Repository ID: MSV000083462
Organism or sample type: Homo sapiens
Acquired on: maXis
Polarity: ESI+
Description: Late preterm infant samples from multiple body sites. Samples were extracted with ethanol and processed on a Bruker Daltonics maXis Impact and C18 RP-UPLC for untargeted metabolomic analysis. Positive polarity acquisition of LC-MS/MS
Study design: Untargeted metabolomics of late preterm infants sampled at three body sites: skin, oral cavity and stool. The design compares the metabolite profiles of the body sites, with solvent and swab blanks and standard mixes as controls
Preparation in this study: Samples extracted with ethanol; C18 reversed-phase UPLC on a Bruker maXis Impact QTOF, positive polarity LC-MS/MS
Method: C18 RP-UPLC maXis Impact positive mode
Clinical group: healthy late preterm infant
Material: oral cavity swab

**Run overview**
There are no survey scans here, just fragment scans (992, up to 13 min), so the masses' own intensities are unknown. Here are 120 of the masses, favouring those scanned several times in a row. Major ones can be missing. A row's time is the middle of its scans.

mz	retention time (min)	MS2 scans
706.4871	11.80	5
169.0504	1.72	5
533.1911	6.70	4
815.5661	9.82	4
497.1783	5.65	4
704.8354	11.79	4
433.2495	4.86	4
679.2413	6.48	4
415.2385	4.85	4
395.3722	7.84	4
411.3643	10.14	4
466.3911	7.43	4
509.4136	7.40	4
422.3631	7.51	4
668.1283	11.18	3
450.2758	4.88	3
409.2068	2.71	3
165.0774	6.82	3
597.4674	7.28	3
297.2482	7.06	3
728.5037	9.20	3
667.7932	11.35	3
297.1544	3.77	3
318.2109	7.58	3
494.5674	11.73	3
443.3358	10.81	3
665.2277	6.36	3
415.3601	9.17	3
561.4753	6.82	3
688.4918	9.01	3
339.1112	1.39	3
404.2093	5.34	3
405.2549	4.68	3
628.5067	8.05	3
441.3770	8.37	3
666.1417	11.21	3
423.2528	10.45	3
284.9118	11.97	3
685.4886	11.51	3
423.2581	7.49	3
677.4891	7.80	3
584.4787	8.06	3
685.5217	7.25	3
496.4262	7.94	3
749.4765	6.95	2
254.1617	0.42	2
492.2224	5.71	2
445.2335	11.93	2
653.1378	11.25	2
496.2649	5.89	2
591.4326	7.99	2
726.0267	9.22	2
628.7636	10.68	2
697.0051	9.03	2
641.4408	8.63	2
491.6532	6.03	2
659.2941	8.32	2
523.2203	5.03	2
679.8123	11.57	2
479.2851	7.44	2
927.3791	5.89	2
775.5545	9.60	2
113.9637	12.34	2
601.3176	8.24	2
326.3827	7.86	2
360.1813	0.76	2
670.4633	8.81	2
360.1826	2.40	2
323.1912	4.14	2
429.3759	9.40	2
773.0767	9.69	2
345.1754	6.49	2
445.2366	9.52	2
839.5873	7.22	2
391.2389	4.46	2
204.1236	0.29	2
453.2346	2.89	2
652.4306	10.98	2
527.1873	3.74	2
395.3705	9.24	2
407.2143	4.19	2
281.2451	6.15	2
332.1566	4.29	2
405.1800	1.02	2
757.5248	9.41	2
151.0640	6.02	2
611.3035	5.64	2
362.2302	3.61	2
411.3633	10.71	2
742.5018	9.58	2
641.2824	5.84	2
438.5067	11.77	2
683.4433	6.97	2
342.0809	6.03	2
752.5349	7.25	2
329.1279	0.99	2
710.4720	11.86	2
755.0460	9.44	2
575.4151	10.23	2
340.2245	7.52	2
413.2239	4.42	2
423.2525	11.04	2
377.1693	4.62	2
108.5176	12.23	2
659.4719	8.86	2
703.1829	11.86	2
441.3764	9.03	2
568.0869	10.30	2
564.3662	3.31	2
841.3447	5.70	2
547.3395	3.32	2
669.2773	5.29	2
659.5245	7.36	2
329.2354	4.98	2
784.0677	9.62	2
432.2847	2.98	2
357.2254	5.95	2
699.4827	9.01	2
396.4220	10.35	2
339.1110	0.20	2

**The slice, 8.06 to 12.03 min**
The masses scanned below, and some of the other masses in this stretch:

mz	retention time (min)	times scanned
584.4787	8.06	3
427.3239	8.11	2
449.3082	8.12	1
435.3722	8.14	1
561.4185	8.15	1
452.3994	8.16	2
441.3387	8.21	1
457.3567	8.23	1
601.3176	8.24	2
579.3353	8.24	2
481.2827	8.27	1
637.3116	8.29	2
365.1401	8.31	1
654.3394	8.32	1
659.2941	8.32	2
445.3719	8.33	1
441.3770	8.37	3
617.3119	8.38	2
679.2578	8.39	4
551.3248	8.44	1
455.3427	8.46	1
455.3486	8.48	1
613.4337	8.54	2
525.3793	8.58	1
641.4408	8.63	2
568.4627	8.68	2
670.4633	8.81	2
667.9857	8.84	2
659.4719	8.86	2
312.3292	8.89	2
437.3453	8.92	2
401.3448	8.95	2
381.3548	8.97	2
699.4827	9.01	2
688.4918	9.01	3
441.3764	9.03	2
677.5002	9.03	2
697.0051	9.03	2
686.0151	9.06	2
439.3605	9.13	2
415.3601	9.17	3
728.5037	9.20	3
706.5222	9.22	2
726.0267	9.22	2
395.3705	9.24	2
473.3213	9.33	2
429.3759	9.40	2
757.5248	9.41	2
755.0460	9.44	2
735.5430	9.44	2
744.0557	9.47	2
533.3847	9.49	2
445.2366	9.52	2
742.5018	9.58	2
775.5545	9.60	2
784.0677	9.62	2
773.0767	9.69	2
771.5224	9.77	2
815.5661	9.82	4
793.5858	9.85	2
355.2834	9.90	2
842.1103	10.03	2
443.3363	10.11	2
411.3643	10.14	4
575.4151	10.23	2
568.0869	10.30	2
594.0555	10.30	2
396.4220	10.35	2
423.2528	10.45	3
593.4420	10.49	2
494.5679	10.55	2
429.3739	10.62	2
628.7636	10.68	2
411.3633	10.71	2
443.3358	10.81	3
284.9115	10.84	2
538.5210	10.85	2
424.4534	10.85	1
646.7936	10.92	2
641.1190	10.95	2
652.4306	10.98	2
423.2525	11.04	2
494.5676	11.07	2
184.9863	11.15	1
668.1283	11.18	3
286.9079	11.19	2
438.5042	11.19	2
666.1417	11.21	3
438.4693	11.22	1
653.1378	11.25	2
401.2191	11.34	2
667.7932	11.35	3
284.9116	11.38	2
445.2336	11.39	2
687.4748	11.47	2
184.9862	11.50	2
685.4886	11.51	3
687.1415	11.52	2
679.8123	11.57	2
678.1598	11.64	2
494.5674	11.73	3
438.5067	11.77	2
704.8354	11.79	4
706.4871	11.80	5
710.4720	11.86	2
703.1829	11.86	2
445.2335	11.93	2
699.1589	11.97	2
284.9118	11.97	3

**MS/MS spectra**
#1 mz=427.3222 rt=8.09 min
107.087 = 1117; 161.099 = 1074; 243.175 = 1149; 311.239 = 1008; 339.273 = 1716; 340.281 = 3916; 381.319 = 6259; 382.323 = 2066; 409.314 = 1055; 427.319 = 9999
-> Composition C28H43O3+; not identified further. A better scan would help confirm this.
Assigned peaks: 427.319 C28H43O3+ precursor | 409.314 C28H41O2+ | 381.319 C27H41O+ | 339.273 C24H35O+ | 311.239 C22H31O+ | 243.175 C17H23O+ | 107.087 C8H11+

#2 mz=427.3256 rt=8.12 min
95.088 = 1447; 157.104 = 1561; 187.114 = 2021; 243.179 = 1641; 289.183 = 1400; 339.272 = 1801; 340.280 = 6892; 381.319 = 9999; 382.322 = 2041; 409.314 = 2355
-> Ion formula probably C28H43O3+. A better scan would help confirm this.
Assigned peaks: 409.314 C28H41O2+ | 381.319 C27H41O+ | 339.272 C24H35O+ | 289.183 C18H25O3+ | 187.114 C13H15O+ | 95.088 C7H11+

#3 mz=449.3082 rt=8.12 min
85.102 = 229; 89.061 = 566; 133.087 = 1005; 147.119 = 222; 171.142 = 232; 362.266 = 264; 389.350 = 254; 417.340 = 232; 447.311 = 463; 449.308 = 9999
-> Ion formula probably C28H42NaO3+. This ion alone may not settle the call.
Assigned peaks: 449.308 C28H42NaO3+ precursor | 85.102 C6H13+

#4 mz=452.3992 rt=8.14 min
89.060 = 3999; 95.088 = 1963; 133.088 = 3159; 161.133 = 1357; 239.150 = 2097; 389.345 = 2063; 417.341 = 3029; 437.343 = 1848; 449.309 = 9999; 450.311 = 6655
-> Ion formula probably C24H54NO6+. A better scan would help confirm this. Much of the strong signal is not assigned to this ion.

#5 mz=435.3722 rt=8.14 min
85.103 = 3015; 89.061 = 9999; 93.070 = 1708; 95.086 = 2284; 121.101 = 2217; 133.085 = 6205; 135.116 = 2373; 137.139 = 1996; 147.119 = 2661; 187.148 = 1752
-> Low-mass fragments fit 89.061 C4H9O2+, 85.103 C6H13+. Possible markers: 89.061 (polyethylene glycol unit). Formula candidates: C24H51O6+ 0.10.

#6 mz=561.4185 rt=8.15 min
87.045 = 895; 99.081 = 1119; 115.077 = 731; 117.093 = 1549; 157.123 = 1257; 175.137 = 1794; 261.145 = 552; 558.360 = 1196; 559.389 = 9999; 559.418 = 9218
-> Low-mass fragments fit 117.093 C6H13O2+, 87.045 C4H7O2+.

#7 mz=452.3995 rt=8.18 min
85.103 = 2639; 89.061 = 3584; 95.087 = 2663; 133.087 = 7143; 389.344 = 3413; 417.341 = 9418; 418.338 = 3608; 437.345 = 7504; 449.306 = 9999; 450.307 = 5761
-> Ion formula probably C24H54NO6+. A better scan would help confirm this. Much of the strong signal is not assigned to this ion.

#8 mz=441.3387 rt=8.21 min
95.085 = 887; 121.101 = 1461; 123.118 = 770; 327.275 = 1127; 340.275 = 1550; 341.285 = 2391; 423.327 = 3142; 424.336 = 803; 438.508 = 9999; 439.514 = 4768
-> Ion formula probably C29H45O3+. A better scan would help confirm this. Much of the strong signal is not assigned to this ion.

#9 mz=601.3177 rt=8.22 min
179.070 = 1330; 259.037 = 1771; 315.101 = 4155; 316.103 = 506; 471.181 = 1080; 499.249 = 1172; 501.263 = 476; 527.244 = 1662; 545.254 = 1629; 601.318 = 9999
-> Ion C28H51NaO10P+, likely [M+Na]+ of C28H51O10P; structure open. A better scan would help confirm this.
Assigned peaks: 601.318 C28H51NaO10P+ precursor | 545.254 C24H43NaO10P+ | 527.244 C24H41NaO9P+ | 471.181 C20H33NaO9P+

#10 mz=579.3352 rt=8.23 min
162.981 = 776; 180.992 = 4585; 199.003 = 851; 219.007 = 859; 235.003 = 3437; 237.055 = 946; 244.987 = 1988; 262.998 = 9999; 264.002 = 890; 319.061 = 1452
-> Elutes with scan 9, and the two masses fit one molecule, C28H51O10P, as [M+Na]+ there and [M+H]+ here. So this ion is probably C28H52O10P+.

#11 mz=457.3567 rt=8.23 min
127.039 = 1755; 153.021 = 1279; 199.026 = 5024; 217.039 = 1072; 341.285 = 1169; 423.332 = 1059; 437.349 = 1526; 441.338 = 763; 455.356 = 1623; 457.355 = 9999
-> Ion formula probably C30H47O3+. What was isolated is the M+2 isotope of that ion.

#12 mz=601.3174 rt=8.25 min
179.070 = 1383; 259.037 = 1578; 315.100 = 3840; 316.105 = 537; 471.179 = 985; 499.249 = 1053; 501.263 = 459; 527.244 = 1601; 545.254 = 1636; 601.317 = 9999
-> Ion C28H51NaO10P+, likely [M+Na]+ of C28H51O10P; structure open. A better scan would help confirm this.
Assigned peaks: 601.317 C28H51NaO10P+ precursor | 545.254 C24H43NaO10P+ | 527.244 C24H41NaO9P+ | 471.179 C20H33NaO9P+

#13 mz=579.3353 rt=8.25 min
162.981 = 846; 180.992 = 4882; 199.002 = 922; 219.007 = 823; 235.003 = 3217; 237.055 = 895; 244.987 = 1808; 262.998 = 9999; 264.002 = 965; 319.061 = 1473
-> Appears at about the same time as scan 9, and the two masses fit one molecule, C28H51O10P, as [M+Na]+ there and [M+H]+ here. The ion is then C28H52O10P+.

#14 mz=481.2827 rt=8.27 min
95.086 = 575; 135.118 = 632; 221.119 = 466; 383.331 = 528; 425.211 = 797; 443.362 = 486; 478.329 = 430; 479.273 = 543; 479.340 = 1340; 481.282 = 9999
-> Ion formula probably C32H37N2O2+. A better scan would help confirm this.

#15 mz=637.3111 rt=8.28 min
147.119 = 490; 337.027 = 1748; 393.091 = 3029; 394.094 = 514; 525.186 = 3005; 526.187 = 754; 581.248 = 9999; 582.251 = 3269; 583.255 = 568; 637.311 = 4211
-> Neutral losses: C4H8 to 581.248. Formula candidates: C29H49O15+ 0.18.

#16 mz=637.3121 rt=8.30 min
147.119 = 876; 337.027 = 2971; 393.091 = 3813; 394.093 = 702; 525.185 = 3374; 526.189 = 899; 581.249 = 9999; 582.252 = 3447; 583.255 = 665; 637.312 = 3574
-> Neutral losses: C4H8 to 581.249. Formula candidates: C29H49O15+ 0.08.

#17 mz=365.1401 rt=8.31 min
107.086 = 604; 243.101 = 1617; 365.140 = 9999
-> Ion C20H22NaO5+, likely [M+Na]+ of C20H22O5; structure open. Class: Benzene and substituted derivatives. A better scan would help confirm this.
Assigned peaks: 365.140 C20H22NaO5+ precursor | 107.086 C8H11+
Structure candidates for C20H22O5 [M+Na]+, most likely first: 0.23 Di(propylene glycol) dibenzoate, CC(COCC(C)OC(=O)c1ccccc1)OC(=O)c1ccccc1 | 0.16 2-(2-benzoyloxypropoxy)propyl benzoate, CC(COC(=O)c1ccccc1)OCC(C)OC(=O)c1ccccc1 | 0.12 3-(3-benzoyloxypropoxy)propyl benzoate, O=C(OCCCOCCCOC(=O)c1ccccc1)c1ccccc1 | 0.05 2-(1-benzoyloxypropan-2-yloxy)propyl benzoate, CC(COC(=O)c1ccccc1)OC(C)COC(=O)c1ccccc1 | 0.44 none of these

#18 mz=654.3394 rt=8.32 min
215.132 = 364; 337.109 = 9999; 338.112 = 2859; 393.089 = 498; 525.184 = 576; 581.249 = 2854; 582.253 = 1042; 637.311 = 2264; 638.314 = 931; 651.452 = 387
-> Neutral losses: NH3 to 637.311. Formula candidates: C35H48N3O9+ 0.16.

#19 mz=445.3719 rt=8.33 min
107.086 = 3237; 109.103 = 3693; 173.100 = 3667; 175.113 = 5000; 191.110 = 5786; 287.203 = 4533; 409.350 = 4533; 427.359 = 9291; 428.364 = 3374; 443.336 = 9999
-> Ion C29H49O3+, likely [M+H]+ of C29H48O3; structure open. Class: Steroids and steroid derivatives. A better scan would help confirm this.
Assigned peaks: 427.359 C29H47O2+ | 409.350 C29H45O+ | 287.203 C19H27O2+ | 175.113 C12H15O+ | 109.103 C8H13+ | 107.086 C8H11+

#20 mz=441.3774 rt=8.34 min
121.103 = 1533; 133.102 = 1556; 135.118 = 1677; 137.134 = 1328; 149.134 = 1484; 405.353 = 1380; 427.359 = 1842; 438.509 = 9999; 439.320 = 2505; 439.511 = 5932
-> Composition C30H49O2+; not identified further. A better scan would help confirm this.

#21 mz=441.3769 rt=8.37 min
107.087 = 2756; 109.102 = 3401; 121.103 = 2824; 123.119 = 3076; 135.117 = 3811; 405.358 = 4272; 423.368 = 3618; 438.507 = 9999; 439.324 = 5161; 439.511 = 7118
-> Composition C30H49O2+; not identified further. A better scan would help confirm this.
Assigned peaks: 423.368 C30H47O+ | 135.117 C10H15+ | 123.119 C9H15+ | 121.103 C9H13+ | 109.102 C8H13+ | 107.087 C8H11+

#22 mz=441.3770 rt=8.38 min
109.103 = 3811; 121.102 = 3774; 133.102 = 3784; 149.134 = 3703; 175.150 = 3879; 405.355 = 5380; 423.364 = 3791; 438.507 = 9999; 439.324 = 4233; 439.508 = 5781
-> Composition C30H49O2+; not identified further. A better scan would help confirm this.
Assigned peaks: 423.364 C30H47O+ | 405.355 C30H45+ | 175.150 C13H19+ | 149.134 C11H17+ | 133.102 C10H13+ | 121.102 C9H13+ | 109.103 C8H13+

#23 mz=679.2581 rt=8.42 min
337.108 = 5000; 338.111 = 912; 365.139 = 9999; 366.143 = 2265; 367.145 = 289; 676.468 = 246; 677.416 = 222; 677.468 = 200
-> Formula candidates: C31H44NaO15+ 0.11.

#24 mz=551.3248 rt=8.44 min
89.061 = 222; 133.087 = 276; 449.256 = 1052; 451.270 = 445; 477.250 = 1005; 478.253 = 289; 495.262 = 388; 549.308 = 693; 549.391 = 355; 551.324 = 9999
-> Ion C33H44FN2O4+, likely [M+H]+ of C33H43FN2O4; structure open. A better scan would help confirm this.
Assigned peaks: 551.324 C33H44FN2O4+ precursor | 495.262 C29H36FN2O4+ | 477.250 C30H34FO4+ | 451.270 C29H36FO3+
Structure candidates for C33H43FN2O4 [M+H]+, most likely first: 0.27 Cc1nc2c(cc(C3CCC(C)(C)CC3)n2C)c(-c2cc(F)c3c(c2C)CCCO3)c1C(OC(C)(C)C)C(=O)O | 0.73 none of these

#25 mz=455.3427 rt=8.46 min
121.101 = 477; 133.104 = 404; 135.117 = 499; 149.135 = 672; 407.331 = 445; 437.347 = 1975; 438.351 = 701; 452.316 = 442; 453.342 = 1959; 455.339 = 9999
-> No annotation.

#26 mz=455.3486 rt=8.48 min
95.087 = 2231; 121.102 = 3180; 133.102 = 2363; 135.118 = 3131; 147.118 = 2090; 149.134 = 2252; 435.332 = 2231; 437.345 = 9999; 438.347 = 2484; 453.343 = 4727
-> Low-mass fragments fit 149.134 C11H17+, 135.118 C10H15+, 121.102 C9H13+, 95.087 C7H11+.

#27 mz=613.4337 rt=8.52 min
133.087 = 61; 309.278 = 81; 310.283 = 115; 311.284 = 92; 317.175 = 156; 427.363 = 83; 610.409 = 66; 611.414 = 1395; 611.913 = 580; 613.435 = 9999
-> Ion formula probably C32H62NaO9+. This ion alone may not settle the call.

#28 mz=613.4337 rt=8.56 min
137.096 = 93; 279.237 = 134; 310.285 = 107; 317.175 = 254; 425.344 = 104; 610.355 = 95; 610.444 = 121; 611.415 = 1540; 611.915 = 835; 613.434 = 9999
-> Composition C32H62NaO9+; not identified further. This ion alone may not settle the call.

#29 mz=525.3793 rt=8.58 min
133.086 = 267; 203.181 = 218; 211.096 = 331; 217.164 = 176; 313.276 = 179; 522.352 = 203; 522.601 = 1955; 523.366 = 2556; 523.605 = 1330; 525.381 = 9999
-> Ion formula probably C28H54NaO7+. A better scan would help confirm this.

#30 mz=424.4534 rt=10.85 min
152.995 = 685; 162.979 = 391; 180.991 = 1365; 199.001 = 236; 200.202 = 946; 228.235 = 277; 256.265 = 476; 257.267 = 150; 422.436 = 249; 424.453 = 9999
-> Composition C28H58NO+; not identified further. A better scan would help confirm this.

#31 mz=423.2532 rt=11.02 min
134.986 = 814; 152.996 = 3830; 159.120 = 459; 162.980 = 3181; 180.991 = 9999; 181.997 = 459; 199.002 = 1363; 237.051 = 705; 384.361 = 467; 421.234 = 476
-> Tentatively dibutyl 2-dibutoxyphosphorylbutanedioate, CCCCOC(=O)CC(C(=O)OCCCC)P(=O)(OCCCC)OCCCC (C20H39O7P, [M+H]+). A better scan would help confirm this.
Assigned peaks: 237.051 C8H14O6P+ | 180.991 C4H6O6P+ | 162.980 C4H4O5P+ | 152.996 C3H6O5P+ | 134.986 C3H4O4P+
Structure candidates for C20H39O7P [M+H]+, most likely first: 0.57 dibutyl 2-dibutoxyphosphorylbutanedioate, CCCCOC(=O)CC(C(=O)OCCCC)P(=O)(OCCCC)OCCCC | 0.43 none of these

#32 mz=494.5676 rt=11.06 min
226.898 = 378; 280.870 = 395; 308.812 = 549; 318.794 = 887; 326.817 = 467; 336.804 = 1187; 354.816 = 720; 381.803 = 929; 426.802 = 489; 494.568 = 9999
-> Reads as inorganic or metal-containing ion.

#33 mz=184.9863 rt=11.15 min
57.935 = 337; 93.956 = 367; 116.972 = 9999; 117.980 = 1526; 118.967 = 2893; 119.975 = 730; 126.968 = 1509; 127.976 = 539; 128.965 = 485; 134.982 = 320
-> Reads as inorganic or metal-containing ion.

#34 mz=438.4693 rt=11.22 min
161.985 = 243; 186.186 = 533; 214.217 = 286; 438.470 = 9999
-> Ion C29H60NO+, likely [M+H]+ of C29H59NO; structure open. A better scan would help confirm this.
Assigned peaks: 438.470 C29H60NO+ precursor | 214.217 C13H28NO+ | 186.186 C11H24NO+
Structure candidates for C29H59NO [M+H]+, most likely first: 0.09 CCCCCCCCCCCCCCCCCCNC(=O)CCCCCCCCCC (in silico) | 0.06 N-heptyldocosanamide, CCCCCCCCCCCCCCCCCCCCCC(=O)NCCCCCCC | 0.05 N-nonylicosanamide, CCCCCCCCCCCCCCCCCCCC(=O)NCCCCCCCCC | 0.04 N,N-dimethylheptacosanamide, CCCCCCCCCCCCCCCCCCCCCCCCCCC(=O)N(C)C | 0.03 N-pentyltetracosanamide, CCCCCCCCCCCCCCCCCCCCCCCC(=O)NCCCCC | 0.73 none of these

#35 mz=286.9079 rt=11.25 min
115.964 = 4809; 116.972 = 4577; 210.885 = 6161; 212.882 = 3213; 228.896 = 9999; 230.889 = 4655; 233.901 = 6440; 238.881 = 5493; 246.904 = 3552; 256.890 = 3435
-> Reads as inorganic or metal-containing ion.

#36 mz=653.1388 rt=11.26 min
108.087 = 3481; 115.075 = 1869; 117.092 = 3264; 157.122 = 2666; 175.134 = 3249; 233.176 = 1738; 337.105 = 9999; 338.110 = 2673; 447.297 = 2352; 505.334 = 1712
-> Not annotated.

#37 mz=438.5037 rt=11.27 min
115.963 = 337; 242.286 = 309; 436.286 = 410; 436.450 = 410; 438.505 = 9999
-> Ion formula probably C30H64N+.

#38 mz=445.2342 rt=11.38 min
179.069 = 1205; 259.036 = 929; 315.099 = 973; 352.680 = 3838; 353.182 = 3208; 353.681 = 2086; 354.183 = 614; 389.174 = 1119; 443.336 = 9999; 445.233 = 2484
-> Ion formula probably C20H39NaO7P+. A better scan would help confirm this. Much of the strong signal is not assigned to this ion.

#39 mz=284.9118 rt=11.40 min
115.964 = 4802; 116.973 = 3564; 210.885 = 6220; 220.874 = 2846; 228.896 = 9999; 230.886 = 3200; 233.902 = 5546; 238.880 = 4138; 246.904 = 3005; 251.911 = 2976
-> Reads as inorganic or metal-containing ion.

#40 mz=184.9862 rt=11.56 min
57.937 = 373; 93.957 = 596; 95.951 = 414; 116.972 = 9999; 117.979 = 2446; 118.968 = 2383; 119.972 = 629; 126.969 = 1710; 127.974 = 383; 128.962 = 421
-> Reads as inorganic or metal-containing ion.

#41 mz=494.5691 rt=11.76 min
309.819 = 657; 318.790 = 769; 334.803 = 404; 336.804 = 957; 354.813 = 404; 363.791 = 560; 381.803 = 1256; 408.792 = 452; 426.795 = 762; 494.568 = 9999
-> Reads as inorganic or metal-containing ion.

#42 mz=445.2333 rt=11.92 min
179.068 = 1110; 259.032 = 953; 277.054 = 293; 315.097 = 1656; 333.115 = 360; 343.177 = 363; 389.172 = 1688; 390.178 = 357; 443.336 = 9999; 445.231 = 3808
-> Ion formula probably C20H39NaO7P+.

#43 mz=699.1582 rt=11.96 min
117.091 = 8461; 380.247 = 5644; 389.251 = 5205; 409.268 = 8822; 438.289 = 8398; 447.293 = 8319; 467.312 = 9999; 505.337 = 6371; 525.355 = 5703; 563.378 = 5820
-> Unassigned.

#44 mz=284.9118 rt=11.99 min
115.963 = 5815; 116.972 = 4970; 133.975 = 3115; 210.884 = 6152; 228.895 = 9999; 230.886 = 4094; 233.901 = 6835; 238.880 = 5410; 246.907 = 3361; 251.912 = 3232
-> Reads as inorganic or metal-containing ion.

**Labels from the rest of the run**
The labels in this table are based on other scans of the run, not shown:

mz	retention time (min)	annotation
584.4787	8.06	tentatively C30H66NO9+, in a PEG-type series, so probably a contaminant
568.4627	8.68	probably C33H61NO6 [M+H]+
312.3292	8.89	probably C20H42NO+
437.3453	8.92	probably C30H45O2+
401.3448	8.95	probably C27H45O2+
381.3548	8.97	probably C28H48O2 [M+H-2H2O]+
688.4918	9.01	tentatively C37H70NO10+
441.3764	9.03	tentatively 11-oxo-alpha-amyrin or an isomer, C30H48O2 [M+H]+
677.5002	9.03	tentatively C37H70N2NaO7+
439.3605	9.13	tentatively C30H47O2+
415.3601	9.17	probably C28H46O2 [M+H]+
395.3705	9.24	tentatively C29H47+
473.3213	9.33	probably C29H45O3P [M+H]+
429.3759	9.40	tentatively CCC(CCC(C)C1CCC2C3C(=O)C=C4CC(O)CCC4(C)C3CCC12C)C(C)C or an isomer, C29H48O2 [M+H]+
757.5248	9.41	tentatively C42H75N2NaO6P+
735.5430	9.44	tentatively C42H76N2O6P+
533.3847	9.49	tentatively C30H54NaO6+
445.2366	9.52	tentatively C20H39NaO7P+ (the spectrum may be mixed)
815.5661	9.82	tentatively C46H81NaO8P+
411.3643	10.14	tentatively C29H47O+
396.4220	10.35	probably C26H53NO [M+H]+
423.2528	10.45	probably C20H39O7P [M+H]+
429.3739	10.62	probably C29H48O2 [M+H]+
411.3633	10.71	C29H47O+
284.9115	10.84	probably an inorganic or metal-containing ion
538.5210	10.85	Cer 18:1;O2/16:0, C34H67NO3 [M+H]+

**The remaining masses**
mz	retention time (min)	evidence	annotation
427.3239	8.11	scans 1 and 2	probably C28H43O3+
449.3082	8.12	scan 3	tentatively C28H42NaO3+
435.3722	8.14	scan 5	unknown
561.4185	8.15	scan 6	unknown
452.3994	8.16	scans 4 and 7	tentatively C24H54NO6+ (the spectrum may be mixed), in a PEG-type series, so probably a contaminant
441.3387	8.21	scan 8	tentatively C29H45O3+ (the spectrum may be mixed)
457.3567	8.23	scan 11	perhaps an isotope peak of C30H47O3+
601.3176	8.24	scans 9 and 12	probably C28H51O10P [M+Na]+
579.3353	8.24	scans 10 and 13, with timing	probably [M+H]+ of the molecule that gives 601.3176 (C28H51O10P)
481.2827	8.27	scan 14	tentatively C32H37N2O2+
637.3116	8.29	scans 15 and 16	unknown
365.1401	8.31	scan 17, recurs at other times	probably C20H22O5 [M+Na]+ (perhaps background, or a peak's tail)
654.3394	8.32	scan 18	unknown
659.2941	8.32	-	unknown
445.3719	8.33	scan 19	probably C29H48O3 [M+H]+
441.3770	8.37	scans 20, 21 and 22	probably C30H49O2+
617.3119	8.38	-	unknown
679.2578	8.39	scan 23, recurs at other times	unknown (perhaps background, or a peak's tail)
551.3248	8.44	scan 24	probably C33H43FN2O4 [M+H]+
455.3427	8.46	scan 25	unknown
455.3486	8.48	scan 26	unknown
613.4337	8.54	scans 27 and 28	tentatively C32H62NaO9+
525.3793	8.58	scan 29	tentatively C28H54NaO7+
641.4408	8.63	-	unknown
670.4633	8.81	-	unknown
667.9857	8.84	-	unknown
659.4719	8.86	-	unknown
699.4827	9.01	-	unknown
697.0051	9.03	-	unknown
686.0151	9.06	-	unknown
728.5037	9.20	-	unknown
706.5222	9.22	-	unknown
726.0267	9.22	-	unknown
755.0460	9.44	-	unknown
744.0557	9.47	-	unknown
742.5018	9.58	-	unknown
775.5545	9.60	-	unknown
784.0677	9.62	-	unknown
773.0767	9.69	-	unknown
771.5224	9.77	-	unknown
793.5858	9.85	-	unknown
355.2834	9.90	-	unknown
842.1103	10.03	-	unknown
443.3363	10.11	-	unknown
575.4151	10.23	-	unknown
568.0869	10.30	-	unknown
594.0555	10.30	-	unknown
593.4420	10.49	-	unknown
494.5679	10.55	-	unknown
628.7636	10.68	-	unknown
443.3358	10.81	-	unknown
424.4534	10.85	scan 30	probably C28H58NO+
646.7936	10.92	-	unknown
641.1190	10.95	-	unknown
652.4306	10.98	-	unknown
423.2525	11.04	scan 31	tentatively dibutyl 2-dibutoxyphosphorylbutanedioate, C20H39O7P [M+H]+, usually a lab contaminant
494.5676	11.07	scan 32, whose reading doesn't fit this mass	unknown
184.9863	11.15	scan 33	probably an inorganic or metal-containing ion
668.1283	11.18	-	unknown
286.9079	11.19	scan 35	probably an inorganic or metal-containing ion
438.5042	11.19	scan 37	tentatively C30H64N+
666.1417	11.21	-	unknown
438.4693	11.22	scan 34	probably C29H59NO [M+H]+
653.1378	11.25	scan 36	unknown
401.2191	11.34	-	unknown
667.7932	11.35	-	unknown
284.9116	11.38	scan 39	probably an inorganic or metal-containing ion
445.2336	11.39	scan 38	tentatively C20H39NaO7P+ (the spectrum may be mixed)
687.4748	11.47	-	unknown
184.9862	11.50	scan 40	probably an inorganic or metal-containing ion
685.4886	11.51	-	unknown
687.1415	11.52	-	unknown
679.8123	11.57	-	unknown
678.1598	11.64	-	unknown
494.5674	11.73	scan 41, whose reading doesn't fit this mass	unknown
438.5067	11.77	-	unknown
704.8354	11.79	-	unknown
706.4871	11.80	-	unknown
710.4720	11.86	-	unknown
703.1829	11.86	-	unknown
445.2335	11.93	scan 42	tentatively C20H39NaO7P+
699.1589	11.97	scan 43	unknown
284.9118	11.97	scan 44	probably an inorganic or metal-containing ion

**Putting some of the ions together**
- At 8.24 min, 2 masses probably come from one molecule, C28H51O10P: 601.3176 [M+Na]+ and 579.3353 [M+H]+.